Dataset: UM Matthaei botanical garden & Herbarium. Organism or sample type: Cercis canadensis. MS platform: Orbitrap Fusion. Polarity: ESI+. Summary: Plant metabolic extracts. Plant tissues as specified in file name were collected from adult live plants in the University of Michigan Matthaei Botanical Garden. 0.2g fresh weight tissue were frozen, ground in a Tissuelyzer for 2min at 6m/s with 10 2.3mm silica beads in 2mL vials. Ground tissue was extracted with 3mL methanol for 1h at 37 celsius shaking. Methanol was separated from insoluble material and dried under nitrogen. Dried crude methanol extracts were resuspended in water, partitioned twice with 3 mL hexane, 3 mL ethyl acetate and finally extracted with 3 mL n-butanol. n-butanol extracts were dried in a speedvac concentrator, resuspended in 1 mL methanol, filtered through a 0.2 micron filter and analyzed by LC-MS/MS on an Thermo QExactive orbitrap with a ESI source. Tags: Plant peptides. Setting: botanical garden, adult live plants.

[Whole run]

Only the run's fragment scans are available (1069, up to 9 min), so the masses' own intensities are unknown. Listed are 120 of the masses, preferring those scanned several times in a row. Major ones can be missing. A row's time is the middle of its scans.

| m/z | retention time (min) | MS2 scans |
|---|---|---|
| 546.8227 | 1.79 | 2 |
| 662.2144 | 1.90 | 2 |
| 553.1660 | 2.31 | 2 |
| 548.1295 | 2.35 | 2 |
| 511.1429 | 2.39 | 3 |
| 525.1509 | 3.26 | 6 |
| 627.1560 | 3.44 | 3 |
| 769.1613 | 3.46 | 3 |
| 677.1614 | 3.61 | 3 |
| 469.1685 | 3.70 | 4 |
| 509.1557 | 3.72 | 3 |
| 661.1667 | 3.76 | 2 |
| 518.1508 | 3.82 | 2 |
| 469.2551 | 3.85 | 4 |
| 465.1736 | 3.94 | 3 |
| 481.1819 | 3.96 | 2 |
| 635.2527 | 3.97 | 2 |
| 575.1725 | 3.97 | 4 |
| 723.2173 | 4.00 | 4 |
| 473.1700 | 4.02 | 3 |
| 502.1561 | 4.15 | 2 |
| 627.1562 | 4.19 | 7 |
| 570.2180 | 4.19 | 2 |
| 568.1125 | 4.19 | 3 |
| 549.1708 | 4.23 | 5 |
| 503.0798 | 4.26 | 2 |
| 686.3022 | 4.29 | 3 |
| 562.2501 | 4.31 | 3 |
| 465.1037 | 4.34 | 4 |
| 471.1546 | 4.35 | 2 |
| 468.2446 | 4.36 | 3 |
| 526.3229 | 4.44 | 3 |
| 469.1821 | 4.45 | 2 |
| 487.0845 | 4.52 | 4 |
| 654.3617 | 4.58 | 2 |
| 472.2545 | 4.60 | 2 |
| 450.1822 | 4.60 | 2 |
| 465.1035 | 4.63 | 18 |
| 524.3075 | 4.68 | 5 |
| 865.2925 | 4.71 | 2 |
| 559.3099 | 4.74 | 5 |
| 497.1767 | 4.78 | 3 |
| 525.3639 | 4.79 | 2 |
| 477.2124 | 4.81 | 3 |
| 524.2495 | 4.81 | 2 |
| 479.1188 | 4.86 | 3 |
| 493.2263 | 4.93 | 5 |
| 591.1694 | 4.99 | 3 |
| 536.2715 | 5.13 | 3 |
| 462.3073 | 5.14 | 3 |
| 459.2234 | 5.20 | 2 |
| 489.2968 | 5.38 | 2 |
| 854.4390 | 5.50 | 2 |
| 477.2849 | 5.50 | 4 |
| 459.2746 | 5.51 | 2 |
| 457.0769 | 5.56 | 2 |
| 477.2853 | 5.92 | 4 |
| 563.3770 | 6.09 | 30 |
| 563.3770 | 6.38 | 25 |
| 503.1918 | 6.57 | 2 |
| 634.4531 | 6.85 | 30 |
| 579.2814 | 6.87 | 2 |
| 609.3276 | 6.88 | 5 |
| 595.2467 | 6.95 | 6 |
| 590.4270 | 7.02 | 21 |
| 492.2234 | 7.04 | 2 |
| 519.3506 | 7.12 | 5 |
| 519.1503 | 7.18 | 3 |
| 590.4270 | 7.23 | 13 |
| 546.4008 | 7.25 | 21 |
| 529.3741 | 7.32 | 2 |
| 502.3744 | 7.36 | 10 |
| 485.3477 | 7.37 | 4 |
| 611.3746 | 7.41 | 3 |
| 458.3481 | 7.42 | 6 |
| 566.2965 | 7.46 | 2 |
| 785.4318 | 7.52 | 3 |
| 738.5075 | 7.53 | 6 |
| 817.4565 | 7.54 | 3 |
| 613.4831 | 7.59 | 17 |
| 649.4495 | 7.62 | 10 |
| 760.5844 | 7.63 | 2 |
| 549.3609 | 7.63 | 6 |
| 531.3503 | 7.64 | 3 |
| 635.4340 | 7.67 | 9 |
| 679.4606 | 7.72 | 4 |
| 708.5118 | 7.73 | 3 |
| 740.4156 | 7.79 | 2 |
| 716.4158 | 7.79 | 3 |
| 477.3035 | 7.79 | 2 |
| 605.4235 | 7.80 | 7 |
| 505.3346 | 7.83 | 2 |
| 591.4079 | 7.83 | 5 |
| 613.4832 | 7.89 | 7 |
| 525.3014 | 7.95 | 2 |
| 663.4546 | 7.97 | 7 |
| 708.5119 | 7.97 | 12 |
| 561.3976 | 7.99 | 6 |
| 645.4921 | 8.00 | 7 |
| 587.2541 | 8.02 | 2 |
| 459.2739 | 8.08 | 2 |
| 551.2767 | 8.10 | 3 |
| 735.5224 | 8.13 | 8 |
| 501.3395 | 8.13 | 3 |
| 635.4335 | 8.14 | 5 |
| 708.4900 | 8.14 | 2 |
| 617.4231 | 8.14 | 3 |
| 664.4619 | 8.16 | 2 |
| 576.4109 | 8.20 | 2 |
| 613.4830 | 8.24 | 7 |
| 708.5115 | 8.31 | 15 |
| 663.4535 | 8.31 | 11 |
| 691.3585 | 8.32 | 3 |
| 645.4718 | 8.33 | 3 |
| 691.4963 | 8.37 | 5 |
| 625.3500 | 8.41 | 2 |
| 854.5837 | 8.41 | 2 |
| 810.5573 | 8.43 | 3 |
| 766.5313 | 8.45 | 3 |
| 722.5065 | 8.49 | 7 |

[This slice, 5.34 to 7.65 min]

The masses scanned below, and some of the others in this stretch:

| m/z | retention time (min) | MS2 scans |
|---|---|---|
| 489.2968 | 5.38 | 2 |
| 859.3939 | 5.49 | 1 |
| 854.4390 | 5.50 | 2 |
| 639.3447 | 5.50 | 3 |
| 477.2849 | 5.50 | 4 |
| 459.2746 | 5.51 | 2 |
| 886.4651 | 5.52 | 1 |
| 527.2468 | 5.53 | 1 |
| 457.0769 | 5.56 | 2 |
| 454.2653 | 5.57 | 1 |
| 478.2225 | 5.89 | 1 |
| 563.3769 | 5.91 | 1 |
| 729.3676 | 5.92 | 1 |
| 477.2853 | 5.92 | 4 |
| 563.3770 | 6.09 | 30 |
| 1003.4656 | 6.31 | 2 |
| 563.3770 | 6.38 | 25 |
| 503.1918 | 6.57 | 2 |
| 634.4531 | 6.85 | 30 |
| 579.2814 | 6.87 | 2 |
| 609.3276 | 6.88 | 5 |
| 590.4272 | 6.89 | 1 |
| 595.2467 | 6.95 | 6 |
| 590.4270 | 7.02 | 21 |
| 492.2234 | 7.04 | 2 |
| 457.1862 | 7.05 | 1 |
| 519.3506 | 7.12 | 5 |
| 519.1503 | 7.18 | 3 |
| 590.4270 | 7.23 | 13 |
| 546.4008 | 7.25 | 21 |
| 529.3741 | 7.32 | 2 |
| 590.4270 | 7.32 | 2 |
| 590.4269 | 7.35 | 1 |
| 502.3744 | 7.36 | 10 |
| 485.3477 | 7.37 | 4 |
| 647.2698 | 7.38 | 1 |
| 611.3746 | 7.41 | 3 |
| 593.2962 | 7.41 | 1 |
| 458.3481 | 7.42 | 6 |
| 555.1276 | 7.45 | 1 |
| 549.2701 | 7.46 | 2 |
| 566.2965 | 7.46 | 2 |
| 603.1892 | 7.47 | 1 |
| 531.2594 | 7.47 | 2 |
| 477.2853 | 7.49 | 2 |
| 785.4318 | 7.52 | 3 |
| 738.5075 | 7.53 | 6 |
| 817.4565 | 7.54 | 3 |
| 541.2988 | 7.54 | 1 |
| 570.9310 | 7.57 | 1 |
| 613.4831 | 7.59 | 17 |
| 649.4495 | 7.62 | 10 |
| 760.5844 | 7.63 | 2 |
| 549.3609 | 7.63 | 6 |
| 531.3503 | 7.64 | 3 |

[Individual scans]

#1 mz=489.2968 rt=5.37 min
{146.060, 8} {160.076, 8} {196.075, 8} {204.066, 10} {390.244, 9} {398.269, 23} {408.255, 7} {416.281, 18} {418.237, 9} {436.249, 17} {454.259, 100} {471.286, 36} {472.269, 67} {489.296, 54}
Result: Ion formula probably C27H41N2O6+.
Peak formulas, by exact mass: 146.060 = C9H8NO+; 160.076 = C10H10NO+; 204.066 = C11H10NO3+; 390.244 = C26H32NO2+; 398.269 = C25H36NO3+ loss of C2H5NO3; 408.255 = C26H34NO3+; 416.281 = C25H38NO4+ loss of C2H3NO2; 418.237 = C27H32NO3+; 436.249 = C27H34NO4+ loss of 2 H2O + NH3; 454.259 = C27H36NO5+ loss of H2O + NH3; 471.286 = C27H39N2O5+ loss of H2O; 472.269 = C27H38NO6+ loss of NH3; 489.296 = C27H41N2O6+ precursor

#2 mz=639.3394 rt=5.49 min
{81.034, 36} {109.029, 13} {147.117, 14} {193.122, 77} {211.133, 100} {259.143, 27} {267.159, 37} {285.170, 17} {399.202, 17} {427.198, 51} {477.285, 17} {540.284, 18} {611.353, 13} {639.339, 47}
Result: Precursor loses C6H10O5 to 477.285. By mass alone: 147.117 C11H15+, 109.029 C6H5O2+, 81.034 C5H5O+. Formula candidates: C34H47N4O8+ 0.10. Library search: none.

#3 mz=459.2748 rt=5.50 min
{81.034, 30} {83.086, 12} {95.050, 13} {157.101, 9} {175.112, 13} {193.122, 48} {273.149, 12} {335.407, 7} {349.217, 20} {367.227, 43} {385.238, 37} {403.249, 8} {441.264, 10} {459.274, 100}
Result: Composition C27H39O6+; not identified further.
Peak formulas, by exact mass: 81.034 = C5H5O+; 83.086 = C6H11+; 95.050 = C6H7O+; 157.101 = C12H13+; 175.112 = C12H15O+; 193.122 = C12H17O2+; 273.149 = C17H21O3+; 349.217 = C24H29O2+; 367.227 = C24H31O3+ loss of C3H8O3; 385.238 = C24H33O4+ loss of C3H6O2; 403.249 = C24H35O5+ loss of C3H4O; 441.264 = C27H37O5+ loss of H2O; 459.274 = C27H39O6+ precursor

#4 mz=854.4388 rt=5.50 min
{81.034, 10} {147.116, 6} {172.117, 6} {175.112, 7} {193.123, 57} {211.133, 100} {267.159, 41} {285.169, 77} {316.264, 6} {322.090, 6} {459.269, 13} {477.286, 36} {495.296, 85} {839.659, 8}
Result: Ion formula probably C39H68NO19+.
Peak formulas, by exact mass: 81.034 = C5H5O+; 147.116 = C11H15+; 175.112 = C12H15O+; 193.123 = C12H17O2+; 211.133 = C12H19O3+; 267.159 = C15H23O4+; 285.169 = C15H25O5+; 316.264 = C21H34NO+; 459.269 = C34H35O+; 477.286 = C27H41O7+; 495.296 = C27H43O8+

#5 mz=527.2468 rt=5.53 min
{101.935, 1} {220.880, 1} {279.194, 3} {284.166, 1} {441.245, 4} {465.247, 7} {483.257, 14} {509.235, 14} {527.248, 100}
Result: C24H40NaO11+; most likely C24H40O11 as [M+Na]+. No structure assigned.
Peak formulas, by exact mass: 279.194 = C15H28NaO3+; 441.245 = C21H38NaO8+ loss of C3H2O3; 465.247 = C23H38NaO8+ loss of CH2O3; 483.257 = C23H40NaO9+ loss of CO2; 509.235 = C24H38NaO10+ loss of H2O; 527.248 = C24H40NaO11+ precursor

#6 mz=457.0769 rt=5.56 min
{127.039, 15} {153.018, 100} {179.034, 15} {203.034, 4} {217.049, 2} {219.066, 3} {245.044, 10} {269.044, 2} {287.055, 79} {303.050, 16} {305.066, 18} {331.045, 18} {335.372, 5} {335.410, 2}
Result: Composition C22H17O11+; not identified further.
Peak formulas, by exact mass: 127.039 = C6H7O3+; 153.018 = C7H5O4+; 179.034 = C9H7O4+; 245.044 = C13H9O5+; 287.055 = C15H11O6+; 303.050 = C15H11O7+; 305.066 = C15H13O7+; 331.045 = C16H11O8+

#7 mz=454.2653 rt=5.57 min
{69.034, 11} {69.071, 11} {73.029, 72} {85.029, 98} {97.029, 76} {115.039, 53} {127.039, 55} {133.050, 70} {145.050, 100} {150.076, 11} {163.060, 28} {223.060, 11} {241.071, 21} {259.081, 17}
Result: C20H40NO10+; most likely C20H36O10 as [M+NH4]+. No structure assigned. Class: Fatty Acyls.
Peak formulas, by exact mass: 69.034 = C4H5O+; 69.071 = C5H9+; 73.029 = C3H5O2+; 85.029 = C4H5O2+; 97.029 = C5H5O2+; 115.039 = C5H7O3+; 127.039 = C6H7O3+; 133.050 = C5H9O4+; 145.050 = C6H9O4+; 150.076 = C5H12NO4+; 163.060 = C6H11O5+; 223.060 = C11H11O5+; 241.071 = C11H13O6+

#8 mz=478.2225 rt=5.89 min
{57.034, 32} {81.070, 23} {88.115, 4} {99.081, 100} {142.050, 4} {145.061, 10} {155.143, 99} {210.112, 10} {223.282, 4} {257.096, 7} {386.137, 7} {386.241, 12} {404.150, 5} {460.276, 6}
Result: By mass alone: 145.061 C5H9N2O3+, 99.081 C6H11O+, 81.070 C6H9+, 57.034 C3H5O+. Formula: undetermined. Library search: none.

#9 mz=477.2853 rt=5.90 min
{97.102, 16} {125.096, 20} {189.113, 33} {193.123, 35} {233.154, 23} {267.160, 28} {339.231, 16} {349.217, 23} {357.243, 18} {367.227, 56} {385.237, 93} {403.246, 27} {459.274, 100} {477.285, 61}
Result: Composition C27H41O7+; not identified further.
Peak formulas, by exact mass: 97.102 = C7H13+; 125.096 = C8H13O+; 189.113 = C9H17O4+; 193.123 = C12H17O2+; 233.154 = C15H21O2+; 267.160 = C15H23O4+; 349.217 = C24H29O2+; 357.243 = C23H33O3+; 367.227 = C24H31O3+; 385.237 = C24H33O4+ loss of C3H8O3; 459.274 = C27H39O6+ loss of H2O; 477.285 = C27H41O7+ precursor

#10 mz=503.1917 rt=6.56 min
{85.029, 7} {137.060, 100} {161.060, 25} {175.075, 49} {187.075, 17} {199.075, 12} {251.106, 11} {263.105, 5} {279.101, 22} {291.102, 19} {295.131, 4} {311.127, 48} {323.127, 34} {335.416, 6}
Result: Composition C26H31O10+; not identified further.
Peak formulas, by exact mass: 85.029 = C4H5O2+; 137.060 = C8H9O2+; 161.060 = C10H9O2+; 175.075 = C11H11O2+; 187.075 = C12H11O2+; 251.106 = C17H15O2+; 279.101 = C18H15O3+; 291.102 = C19H15O3+; 311.127 = C19H19O4+; 323.127 = C20H19O4+

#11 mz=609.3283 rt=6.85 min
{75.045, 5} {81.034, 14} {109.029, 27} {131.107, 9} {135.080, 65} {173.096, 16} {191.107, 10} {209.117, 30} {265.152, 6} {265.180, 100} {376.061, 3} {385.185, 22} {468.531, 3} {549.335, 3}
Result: By mass alone: 131.107 C7H15O2+, 109.029 C6H5O2+, 81.034 C5H5O+, 75.045 C3H7O2+. Formula: undetermined. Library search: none.

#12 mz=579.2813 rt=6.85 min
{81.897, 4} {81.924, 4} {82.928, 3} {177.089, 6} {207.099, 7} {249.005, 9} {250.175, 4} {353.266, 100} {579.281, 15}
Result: Likely the lipid SQMG 16:0 (C25H48O11S, [M+Na]+).
Peak formulas, by exact mass: 177.089 = C9H14NaO2+; 207.099 = C10H16NaO3+; 353.266 = C19H38NaO4+; 579.281 = C25H48NaO11S+ precursor

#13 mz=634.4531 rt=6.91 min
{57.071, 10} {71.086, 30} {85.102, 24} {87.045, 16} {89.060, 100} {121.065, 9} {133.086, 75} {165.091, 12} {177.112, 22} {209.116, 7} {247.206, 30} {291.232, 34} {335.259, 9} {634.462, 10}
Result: Composition C33H64NO10+; not identified further.
Peak formulas, by exact mass: 57.071 = C4H9+; 71.086 = C5H11+; 85.102 = C6H13+; 87.045 = C4H7O2+; 89.060 = C4H9O2+; 121.065 = C8H9O+; 133.086 = C6H13O3+; 165.091 = C10H13O2+; 177.112 = C8H17O4+; 247.206 = C17H27O+; 291.232 = C19H31O2+; 335.259 = C21H35O3+

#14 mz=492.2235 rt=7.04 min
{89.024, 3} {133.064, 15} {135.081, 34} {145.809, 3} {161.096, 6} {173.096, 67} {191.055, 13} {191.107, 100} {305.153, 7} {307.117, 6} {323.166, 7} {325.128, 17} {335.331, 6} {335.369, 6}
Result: C25H34NO9+; most likely C25H30O9 as [M+NH4]+. No structure assigned. Class: Benzene and substituted derivatives.
Peak formulas, by exact mass: 133.064 = C9H9O+; 135.081 = C9H11O+; 161.096 = C11H13O+; 173.096 = C12H13O+; 191.055 = C7H11O6+; 191.107 = C12H15O2+; 307.117 = C16H19O6+; 323.166 = C21H23O3+; 325.128 = C16H21O7+

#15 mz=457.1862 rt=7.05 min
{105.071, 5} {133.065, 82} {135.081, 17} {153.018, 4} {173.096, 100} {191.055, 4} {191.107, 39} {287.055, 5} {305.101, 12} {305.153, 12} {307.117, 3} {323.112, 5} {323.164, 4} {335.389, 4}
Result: Comes out with scan 14, and the two masses fit one molecule, C25H30O9, as [M+NH4]+ there and [M+H-H2O]+ here. The ion is then C25H29O8+.
Peak formulas, by exact mass: 105.071 = C8H9+; 133.065 = C9H9O+; 135.081 = C9H11O+; 173.096 = C12H13O+; 191.055 = C7H11O6+; 191.107 = C12H15O2+; 287.055 = C15H11O6+; 305.101 = C16H17O6+; 305.153 = C21H21O2+; 323.112 = C16H19O7+

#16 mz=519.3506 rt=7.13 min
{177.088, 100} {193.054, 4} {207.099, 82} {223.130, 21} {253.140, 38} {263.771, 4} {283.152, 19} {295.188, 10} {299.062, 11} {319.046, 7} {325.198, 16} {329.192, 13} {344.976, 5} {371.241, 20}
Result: Formula: undetermined. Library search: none.

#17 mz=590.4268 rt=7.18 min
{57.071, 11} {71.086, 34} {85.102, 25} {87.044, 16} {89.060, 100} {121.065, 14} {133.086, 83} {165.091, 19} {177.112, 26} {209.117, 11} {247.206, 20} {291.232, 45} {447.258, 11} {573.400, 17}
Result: Tentatively CCCCCCCCCc1ccc(OCCOCCOCCOCCOCCOCCOCCOCCO)cc1 or a related isomer (C31H56O9, [M+NH4]+). Class: Phenol ethers.
Peak formulas, by exact mass: 57.071 = C4H9+; 71.086 = C5H11+; 85.102 = C6H13+; 87.044 = C4H7O2+; 121.065 = C8H9O+; 165.091 = C10H13O2+; 209.117 = C12H17O3+; 247.206 = C17H27O+; 291.232 = C19H31O2+; 447.258 = C22H39O9+; 573.400 = C31H57O9+ loss of NH3
Structure candidates for C31H56O9 [M+NH4]+, most likely first: CCCCCCCCCc1ccc(OCCOCCOCCOCCOCCOCCOCCOCCO)cc1: 30%; CCCCCCC(C)(C)c1ccc(OCCOCCOCCOCCOCCOCCOCCOCCO)cc1: 20%; something else: 50%

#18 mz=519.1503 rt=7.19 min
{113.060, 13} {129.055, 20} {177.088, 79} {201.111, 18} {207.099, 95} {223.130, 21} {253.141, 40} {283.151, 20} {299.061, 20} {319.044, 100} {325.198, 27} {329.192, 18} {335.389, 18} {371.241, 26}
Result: Formula: undetermined. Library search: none.

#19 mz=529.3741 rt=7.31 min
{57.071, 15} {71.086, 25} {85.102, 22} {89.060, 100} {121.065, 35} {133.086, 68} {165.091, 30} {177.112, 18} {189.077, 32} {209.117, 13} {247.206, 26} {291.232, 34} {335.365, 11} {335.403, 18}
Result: Tentatively CCCCCCCCCc1ccc(OCCOCCOCCOCCOCCOCCOCCO)cc1 or a related isomer (C29H52O8, [M+H]+). Class: Phenol ethers.
Peak formulas, by exact mass: 57.071 = C4H9+; 71.086 = C5H11+; 85.102 = C6H13+; 121.065 = C8H9O+; 165.091 = C10H13O2+; 209.117 = C12H17O3+; 247.206 = C17H27O+; 291.232 = C19H31O2+
Structure candidates for C29H52O8 [M+H]+, most likely first: CCCCCCCCCc1ccc(OCCOCCOCCOCCOCCOCCOCCO)cc1: 43%; CCCCCCC(C)(C)c1ccc(OCCOCCOCCOCCOCCOCCOCCO)cc1: 5%; CCCCCCCCCc1ccccc1OCCOCCOCCOCCOCCOCCOCCO: 3%; something else: 49%

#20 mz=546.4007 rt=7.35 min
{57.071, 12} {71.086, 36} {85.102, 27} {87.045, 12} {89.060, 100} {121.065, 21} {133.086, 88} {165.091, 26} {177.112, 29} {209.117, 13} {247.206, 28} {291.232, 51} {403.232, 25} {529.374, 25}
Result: Comes out with scan 19, and the two masses fit one molecule, C29H52O8, as [M+H]+ there and [M+NH4]+ here. Tentatively CCCCCCCCCc1ccc(OCCOCCOCCOCCOCCOCCOCCO)cc1 or a related isomer (C29H52O8, [M+NH4]+). Class: Benzene and substituted derivatives.
Peak formulas, by exact mass: 57.071 = C4H9+; 71.086 = C5H11+; 85.102 = C6H13+; 87.045 = C4H7O2+; 121.065 = C8H9O+; 165.091 = C10H13O2+; 209.117 = C12H17O3+; 247.206 = C17H27O+; 291.232 = C19H31O2+; 403.232 = C20H35O8+; 529.374 = C29H53O8+ loss of NH3
Structure candidates for C29H52O8 [M+NH4]+, most likely first: CCCCCCCCCc1ccc(OCCOCCOCCOCCOCCOCCOCCO)cc1: 22%; CCCCCCC(C)(C)c1ccc(OCCOCCOCCOCCOCCOCCOCCO)cc1: 18%; something else: 60%

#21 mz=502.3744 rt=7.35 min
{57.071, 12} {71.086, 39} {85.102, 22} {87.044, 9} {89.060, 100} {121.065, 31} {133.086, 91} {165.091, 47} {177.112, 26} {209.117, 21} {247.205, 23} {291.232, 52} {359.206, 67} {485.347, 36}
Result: C27H52NO7+; most likely C27H48O7 as [M+NH4]+. No structure assigned.
Peak formulas, by exact mass: 57.071 = C4H9+; 71.086 = C5H11+; 85.102 = C6H13+; 87.044 = C4H7O2+; 121.065 = C8H9O+; 165.091 = C10H13O2+; 209.117 = C12H17O3+; 247.205 = C17H27O+; 359.206 = C18H31O7+; 485.347 = C27H49O7+ loss of NH3
Structure candidates for C27H48O7 [M+NH4]+, most likely first: CCCCCCC(C)(C)c1ccc(OCCOCCOCCOCCOCCOCCO)cc1: 21%; CCCCCCCCCc1ccc(OCCOCCOCCOCCOCCOCCO)cc1: 14%; something else: 65%

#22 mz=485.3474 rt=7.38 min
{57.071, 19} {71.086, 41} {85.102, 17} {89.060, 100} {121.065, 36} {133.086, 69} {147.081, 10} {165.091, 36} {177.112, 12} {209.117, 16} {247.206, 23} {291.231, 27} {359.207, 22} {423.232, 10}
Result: Elutes with scan 21, and the two masses fit one molecule, C27H48O7, as [M+NH4]+ there and [M+H]+ here. Tentatively CCCCCCCCCc1ccc(OCCOCCOCCOCCOCCOCCO)cc1 or a related isomer (C27H48O7, [M+H]+). Class: Phenol ethers.
Peak formulas, by exact mass: 57.071 = C4H9+; 71.086 = C5H11+; 85.102 = C6H13+; 121.065 = C8H9O+; 147.081 = C10H11O+; 165.091 = C10H13O2+; 209.117 = C12H17O3+; 247.206 = C17H27O+; 359.207 = C18H31O7+
Structure candidates for C27H48O7 [M+H]+, most likely first: CCCCCCCCCc1ccc(OCCOCCOCCOCCOCCOCCO)cc1: 32%; CCCCCCC(C)(C)c1ccc(OCCOCCOCCOCCOCCOCCO)cc1: 12%; CCC(C)CCC(CC)c1ccc(OCCOCCOCCOCCOCCOCCO)cc1: 4%; something else: 52%

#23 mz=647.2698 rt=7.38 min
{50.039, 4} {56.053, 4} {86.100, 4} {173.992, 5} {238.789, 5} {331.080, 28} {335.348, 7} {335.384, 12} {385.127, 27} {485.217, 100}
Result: Ion formula probably C33H43O13+.
Peak formulas, by exact mass: 385.127 = C21H21O7+; 485.217 = C27H33O8+

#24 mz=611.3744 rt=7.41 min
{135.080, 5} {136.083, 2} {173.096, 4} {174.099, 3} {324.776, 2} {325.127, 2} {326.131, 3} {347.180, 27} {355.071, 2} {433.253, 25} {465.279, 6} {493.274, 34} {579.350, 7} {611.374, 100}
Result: Ion formula probably C31H56NaO10+. Another ion of the same compound would help confirm this.

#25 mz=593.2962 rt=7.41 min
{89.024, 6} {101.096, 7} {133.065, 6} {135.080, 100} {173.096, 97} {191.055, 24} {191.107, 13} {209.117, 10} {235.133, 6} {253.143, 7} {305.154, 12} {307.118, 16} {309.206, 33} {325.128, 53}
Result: Formula candidates: C31H45O11+ 0.69. The first would be C31H44O11 as [M+H]+. If C31H45O11+: peaks explained: 325.128 C16H21O7+, 309.206 C18H29O4+, 307.118 C16H19O6+, 305.154 C21H21O2+, 253.143 C14H21O4+, 235.133 C14H19O3+, 209.117 C12H17O3+, 191.107 C12H15O2+, 191.055 C7H11O6+, 173.096 C12H13O+, 135.080 C9H11O+, 133.065 C9H9O+, 101.096 C6H13O+, 89.024 C3H5O3+. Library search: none.

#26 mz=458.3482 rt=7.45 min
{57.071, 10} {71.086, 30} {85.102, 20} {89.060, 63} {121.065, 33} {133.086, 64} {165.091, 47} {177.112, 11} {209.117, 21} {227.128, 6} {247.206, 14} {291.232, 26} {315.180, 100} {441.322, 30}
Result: C25H48NO6+; most likely C25H44O6 as [M+NH4]+. No structure assigned. Class: Benzene and substituted derivatives.
Peak formulas, by exact mass: 57.071 = C4H9+; 71.086 = C5H11+; 85.102 = C6H13+; 121.065 = C8H9O+; 165.091 = C10H13O2+; 209.117 = C12H17O3+; 227.128 = C12H19O4+; 247.206 = C17H27O+; 315.180 = C16H27O6+; 441.322 = C25H45O6+ loss of NH3
Structure candidates for C25H44O6 [M+NH4]+, most likely first: CCCCCCC(C)(C)c1ccc(OCCOCCOCCOCCOCCO)cc1: 28%; CCCCCCCCCc1ccc(OCCOCCOCCOCCOCCO)cc1: 14%; something else: 58%

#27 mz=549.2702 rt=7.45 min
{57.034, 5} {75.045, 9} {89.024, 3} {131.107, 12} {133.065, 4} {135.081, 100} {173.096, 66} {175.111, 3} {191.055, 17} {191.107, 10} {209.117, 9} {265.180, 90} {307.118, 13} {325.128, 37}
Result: Ion formula probably C29H41O10+.
Peak formulas, by exact mass: 57.034 = C3H5O+; 75.045 = C3H7O2+; 131.107 = C7H15O2+; 133.065 = C9H9O+; 135.081 = C9H11O+; 173.096 = C12H13O+; 191.055 = C7H11O6+; 191.107 = C12H15O2+; 209.117 = C12H17O3+; 265.180 = C16H25O3+; 307.118 = C16H19O6+; 325.128 = C16H21O7+

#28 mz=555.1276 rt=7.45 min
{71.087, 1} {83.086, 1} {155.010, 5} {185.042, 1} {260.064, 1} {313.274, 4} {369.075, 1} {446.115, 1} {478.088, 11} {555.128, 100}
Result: Ion formula probably C31H23O10+. A better scan would help confirm this.

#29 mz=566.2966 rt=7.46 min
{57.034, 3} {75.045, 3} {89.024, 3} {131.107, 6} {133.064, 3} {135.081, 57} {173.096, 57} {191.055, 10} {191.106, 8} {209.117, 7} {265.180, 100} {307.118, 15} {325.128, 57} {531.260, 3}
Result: C29H44NO10+; most likely C29H40O10 as [M+NH4]+. No structure assigned. Class: Benzene and substituted derivatives.
Peak formulas, by exact mass: 131.107 = C7H15O2+; 135.081 = C9H11O+; 173.096 = C12H13O+; 191.055 = C7H11O6+; 191.106 = C12H15O2+; 209.117 = C12H17O3+; 265.180 = C16H25O3+; 307.118 = C16H19O6+; 325.128 = C16H21O7+

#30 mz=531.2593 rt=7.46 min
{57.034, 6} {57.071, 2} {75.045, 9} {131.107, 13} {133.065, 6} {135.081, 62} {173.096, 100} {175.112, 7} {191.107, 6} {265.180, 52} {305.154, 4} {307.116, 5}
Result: Appears at about the same time as scan 29, and the two masses fit one molecule, C29H40O10, as [M+NH4]+ there and [M+H-H2O]+ here. Going by this scan only: Formula candidates: C29H39O9+ 0.83. If C29H39O9+: peaks explained: 265.180 C16H25O3+, 191.107 C12H15O2+, 175.112 C12H15O+, 173.096 C12H13O+, 135.081 C9H11O+, 133.065 C9H9O+, 131.107 C7H15O2+, 75.045 C3H7O2+, 57.034 C3H5O+. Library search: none.

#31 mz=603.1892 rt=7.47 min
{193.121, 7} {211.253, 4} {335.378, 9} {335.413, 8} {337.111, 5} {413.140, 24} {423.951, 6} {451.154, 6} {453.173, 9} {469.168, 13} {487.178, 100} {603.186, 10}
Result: Ion formula probably C24H36NaO16+.
Peak formulas, by exact mass: 193.121 = C10H18NaO2+; 337.111 = C11H22NaO10+; 453.173 = C20H30NaO10+; 469.168 = C20H30NaO11+; 487.178 = C20H32NaO12+; 603.186 = C24H36NaO16+ precursor

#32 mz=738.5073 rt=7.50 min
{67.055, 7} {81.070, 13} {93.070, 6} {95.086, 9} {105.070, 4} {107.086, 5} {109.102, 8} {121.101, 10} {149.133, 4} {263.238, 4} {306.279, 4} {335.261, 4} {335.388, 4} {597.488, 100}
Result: Lipid: PE 36:5 (C41H72NO8P, [M+H]+).
Peak formulas, by exact mass: 67.055 = C5H7+; 81.070 = C6H9+; 93.070 = C7H9+; 95.086 = C7H11+; 107.086 = C8H11+; 109.102 = C8H13+; 121.101 = C9H13+; 149.133 = C11H17+; 306.279 = C20H36NO+

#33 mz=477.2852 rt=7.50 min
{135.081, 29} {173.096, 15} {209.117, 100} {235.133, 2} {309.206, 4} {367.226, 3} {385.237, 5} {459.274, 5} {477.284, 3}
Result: Likely CCCCOCCOCC(O)COc1ccc(C(C)(C)c2ccc(OCC(O)CO)cc2)cc1 (C27H40O7, [M+H]+). Class: Benzene and substituted derivatives.
Peak formulas, by exact mass: 135.081 = C9H11O+; 173.096 = C12H13O+; 209.117 = C12H17O3+ (piece *C(C)(C)c1ccc(OCC(O)CO)cc1); 385.237 = C24H33O4+ (piece *c1ccc(C(C)(C)c2ccc(OCC(O)COCCOCCCC)cc2)cc1); 459.274 = C27H39O6+ loss of H2O; 477.284 = C27H41O7+ precursor
Structure candidates for C27H40O7 [M+H]+, most likely first: CCCCOCCOCC(O)COc1ccc(C(C)(C)c2ccc(OCC(O)CO)cc2)cc1: 72%; something else: 28%

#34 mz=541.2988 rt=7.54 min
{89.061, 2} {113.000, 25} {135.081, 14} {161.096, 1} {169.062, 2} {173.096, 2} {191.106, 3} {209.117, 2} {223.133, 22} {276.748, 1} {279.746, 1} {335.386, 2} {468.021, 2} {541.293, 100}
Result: By mass alone: 89.061 C4H9O2+. Formula candidates: C26H46NaO10+ 0.30. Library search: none.

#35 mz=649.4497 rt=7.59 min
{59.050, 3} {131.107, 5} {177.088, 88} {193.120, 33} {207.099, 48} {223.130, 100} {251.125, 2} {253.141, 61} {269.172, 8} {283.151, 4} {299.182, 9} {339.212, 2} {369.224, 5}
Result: Ion formula probably C32H66NaO11+. Another ion of the same compound would help confirm this.
Peak formulas, by exact mass: 131.107 = C7H15O2+; 269.172 = C13H26NaO4+; 299.182 = C14H28NaO5+

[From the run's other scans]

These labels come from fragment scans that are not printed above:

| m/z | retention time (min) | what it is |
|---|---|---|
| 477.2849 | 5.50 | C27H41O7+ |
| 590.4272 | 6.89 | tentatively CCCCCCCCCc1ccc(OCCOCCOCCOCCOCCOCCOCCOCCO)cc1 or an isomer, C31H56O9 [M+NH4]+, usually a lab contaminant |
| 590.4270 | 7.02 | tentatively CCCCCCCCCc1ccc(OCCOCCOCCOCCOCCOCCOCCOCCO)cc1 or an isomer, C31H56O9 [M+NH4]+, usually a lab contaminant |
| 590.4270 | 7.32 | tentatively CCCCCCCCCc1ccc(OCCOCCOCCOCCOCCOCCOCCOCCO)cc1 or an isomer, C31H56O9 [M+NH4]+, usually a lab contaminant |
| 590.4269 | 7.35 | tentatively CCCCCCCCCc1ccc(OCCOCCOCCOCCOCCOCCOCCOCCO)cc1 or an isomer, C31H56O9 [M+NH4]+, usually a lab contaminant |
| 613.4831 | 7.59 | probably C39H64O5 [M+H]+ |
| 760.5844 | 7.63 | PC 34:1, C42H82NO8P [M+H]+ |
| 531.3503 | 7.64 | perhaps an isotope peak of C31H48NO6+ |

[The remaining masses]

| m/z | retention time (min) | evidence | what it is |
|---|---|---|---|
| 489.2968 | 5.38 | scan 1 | tentatively C27H41N2O6+ |
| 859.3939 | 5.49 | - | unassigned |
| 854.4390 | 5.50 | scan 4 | tentatively C39H68NO19+ |
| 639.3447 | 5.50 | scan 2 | unassigned |
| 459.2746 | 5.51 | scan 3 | C27H39O6+ |
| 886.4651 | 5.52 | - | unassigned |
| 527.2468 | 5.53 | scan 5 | probably C24H40O11 [M+Na]+ |
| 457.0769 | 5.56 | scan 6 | C22H17O11+ |
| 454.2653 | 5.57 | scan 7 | probably C20H36O10 [M+NH4]+ |
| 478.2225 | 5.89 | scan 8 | unassigned |
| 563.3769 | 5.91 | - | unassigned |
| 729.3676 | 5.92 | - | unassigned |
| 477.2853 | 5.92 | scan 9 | C27H41O7+ |
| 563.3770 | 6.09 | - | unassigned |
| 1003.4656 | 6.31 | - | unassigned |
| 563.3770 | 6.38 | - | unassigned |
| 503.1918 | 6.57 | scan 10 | C26H31O10+ |
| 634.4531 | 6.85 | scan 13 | C33H64NO10+, in a PEG-type series, so probably a contaminant |
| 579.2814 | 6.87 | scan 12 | likely SQMG 16:0, C25H48O11S [M+Na]+ |
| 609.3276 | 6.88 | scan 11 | unassigned |
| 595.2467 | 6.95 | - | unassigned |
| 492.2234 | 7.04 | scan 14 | probably C25H30O9 [M+NH4]+ |
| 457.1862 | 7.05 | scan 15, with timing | probably [M+H-H2O]+ of the molecule that gives 492.2234 (C25H30O9) |
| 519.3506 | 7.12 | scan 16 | unassigned |
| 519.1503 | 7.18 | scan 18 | unassigned |
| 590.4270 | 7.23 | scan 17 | tentatively CCCCCCCCCc1ccc(OCCOCCOCCOCCOCCOCCOCCOCCO)cc1 or an isomer, C31H56O9 [M+NH4]+, usually a lab contaminant |
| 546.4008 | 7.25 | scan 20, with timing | probably [M+NH4]+ of the molecule that gives 529.3741 (tentatively CCCCCCCCCc1ccc(OCCOCCOCCOCCOCCOCCOCCO)cc1 or an isomer), usually a lab contaminant |
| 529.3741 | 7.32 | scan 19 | tentatively CCCCCCCCCc1ccc(OCCOCCOCCOCCOCCOCCOCCO)cc1 or an isomer, C29H52O8 [M+H]+, usually a lab contaminant |
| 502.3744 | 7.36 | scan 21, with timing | probably [M+NH4]+ of the molecule that gives 485.3477 (tentatively CCCCCCCCCc1ccc(OCCOCCOCCOCCOCCOCCO)cc1 or an isomer), usually a lab contaminant |
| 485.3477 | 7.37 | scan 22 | tentatively CCCCCCCCCc1ccc(OCCOCCOCCOCCOCCOCCO)cc1 or an isomer, C27H48O7 [M+H]+, usually a lab contaminant |
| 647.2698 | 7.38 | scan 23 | tentatively C33H43O13+ |
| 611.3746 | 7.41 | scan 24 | tentatively C31H56NaO10+ |
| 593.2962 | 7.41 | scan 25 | unassigned |
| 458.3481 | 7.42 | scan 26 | probably C25H44O6 [M+NH4]+, in a PEG-type series, so probably a contaminant |
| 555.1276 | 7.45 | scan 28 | tentatively C31H23O10+ |
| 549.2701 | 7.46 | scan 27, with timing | probably [M+H]+ of the molecule that gives 566.2965 (C29H40O10) |
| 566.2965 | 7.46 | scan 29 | probably C29H40O10 [M+NH4]+ |
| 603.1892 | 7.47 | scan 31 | tentatively C24H36NaO16+ |
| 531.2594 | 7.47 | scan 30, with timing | probably [M+H-H2O]+ of the molecule that gives 566.2965 (C29H40O10) |
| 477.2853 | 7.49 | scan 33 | likely CCCCOCCOCC(O)COc1ccc(C(C)(C)c2ccc(OCC(O)CO)cc2)cc1, C27H40O7 [M+H]+, usually a lab contaminant |
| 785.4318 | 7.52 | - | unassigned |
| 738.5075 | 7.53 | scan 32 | PE 36:5, C41H72NO8P [M+H]+ |
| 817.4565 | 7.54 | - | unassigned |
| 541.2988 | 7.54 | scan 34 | unassigned |
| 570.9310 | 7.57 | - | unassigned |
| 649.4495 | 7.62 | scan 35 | tentatively C32H66NaO11+ |
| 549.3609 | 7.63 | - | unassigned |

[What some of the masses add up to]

- At 7.04 min, 2 masses probably come from one molecule, C25H30O9: 492.2234 [M+NH4]+ and 457.1862 [M+H-H2O]+.
- At 7.32 min, 2 masses probably come from one molecule, tentatively CCCCCCCCCc1ccc(OCCOCCOCCOCCOCCOCCOCCO)cc1 or an isomer (C29H52O8), usually a lab contaminant: 529.3741 [M+H]+ and 546.4008 [M+NH4]+.
- At 7.37 min, 2 masses probably come from one molecule, tentatively CCCCCCCCCc1ccc(OCCOCCOCCOCCOCCOCCO)cc1 or an isomer (C27H48O7), usually a lab contaminant: 485.3477 [M+H]+ and 502.3744 [M+NH4]+.
- At 7.46 min, 3 masses probably come from one molecule, C29H40O10: 566.2965 [M+NH4]+, 549.2701 [M+H]+ and 531.2594 [M+H-H2O]+.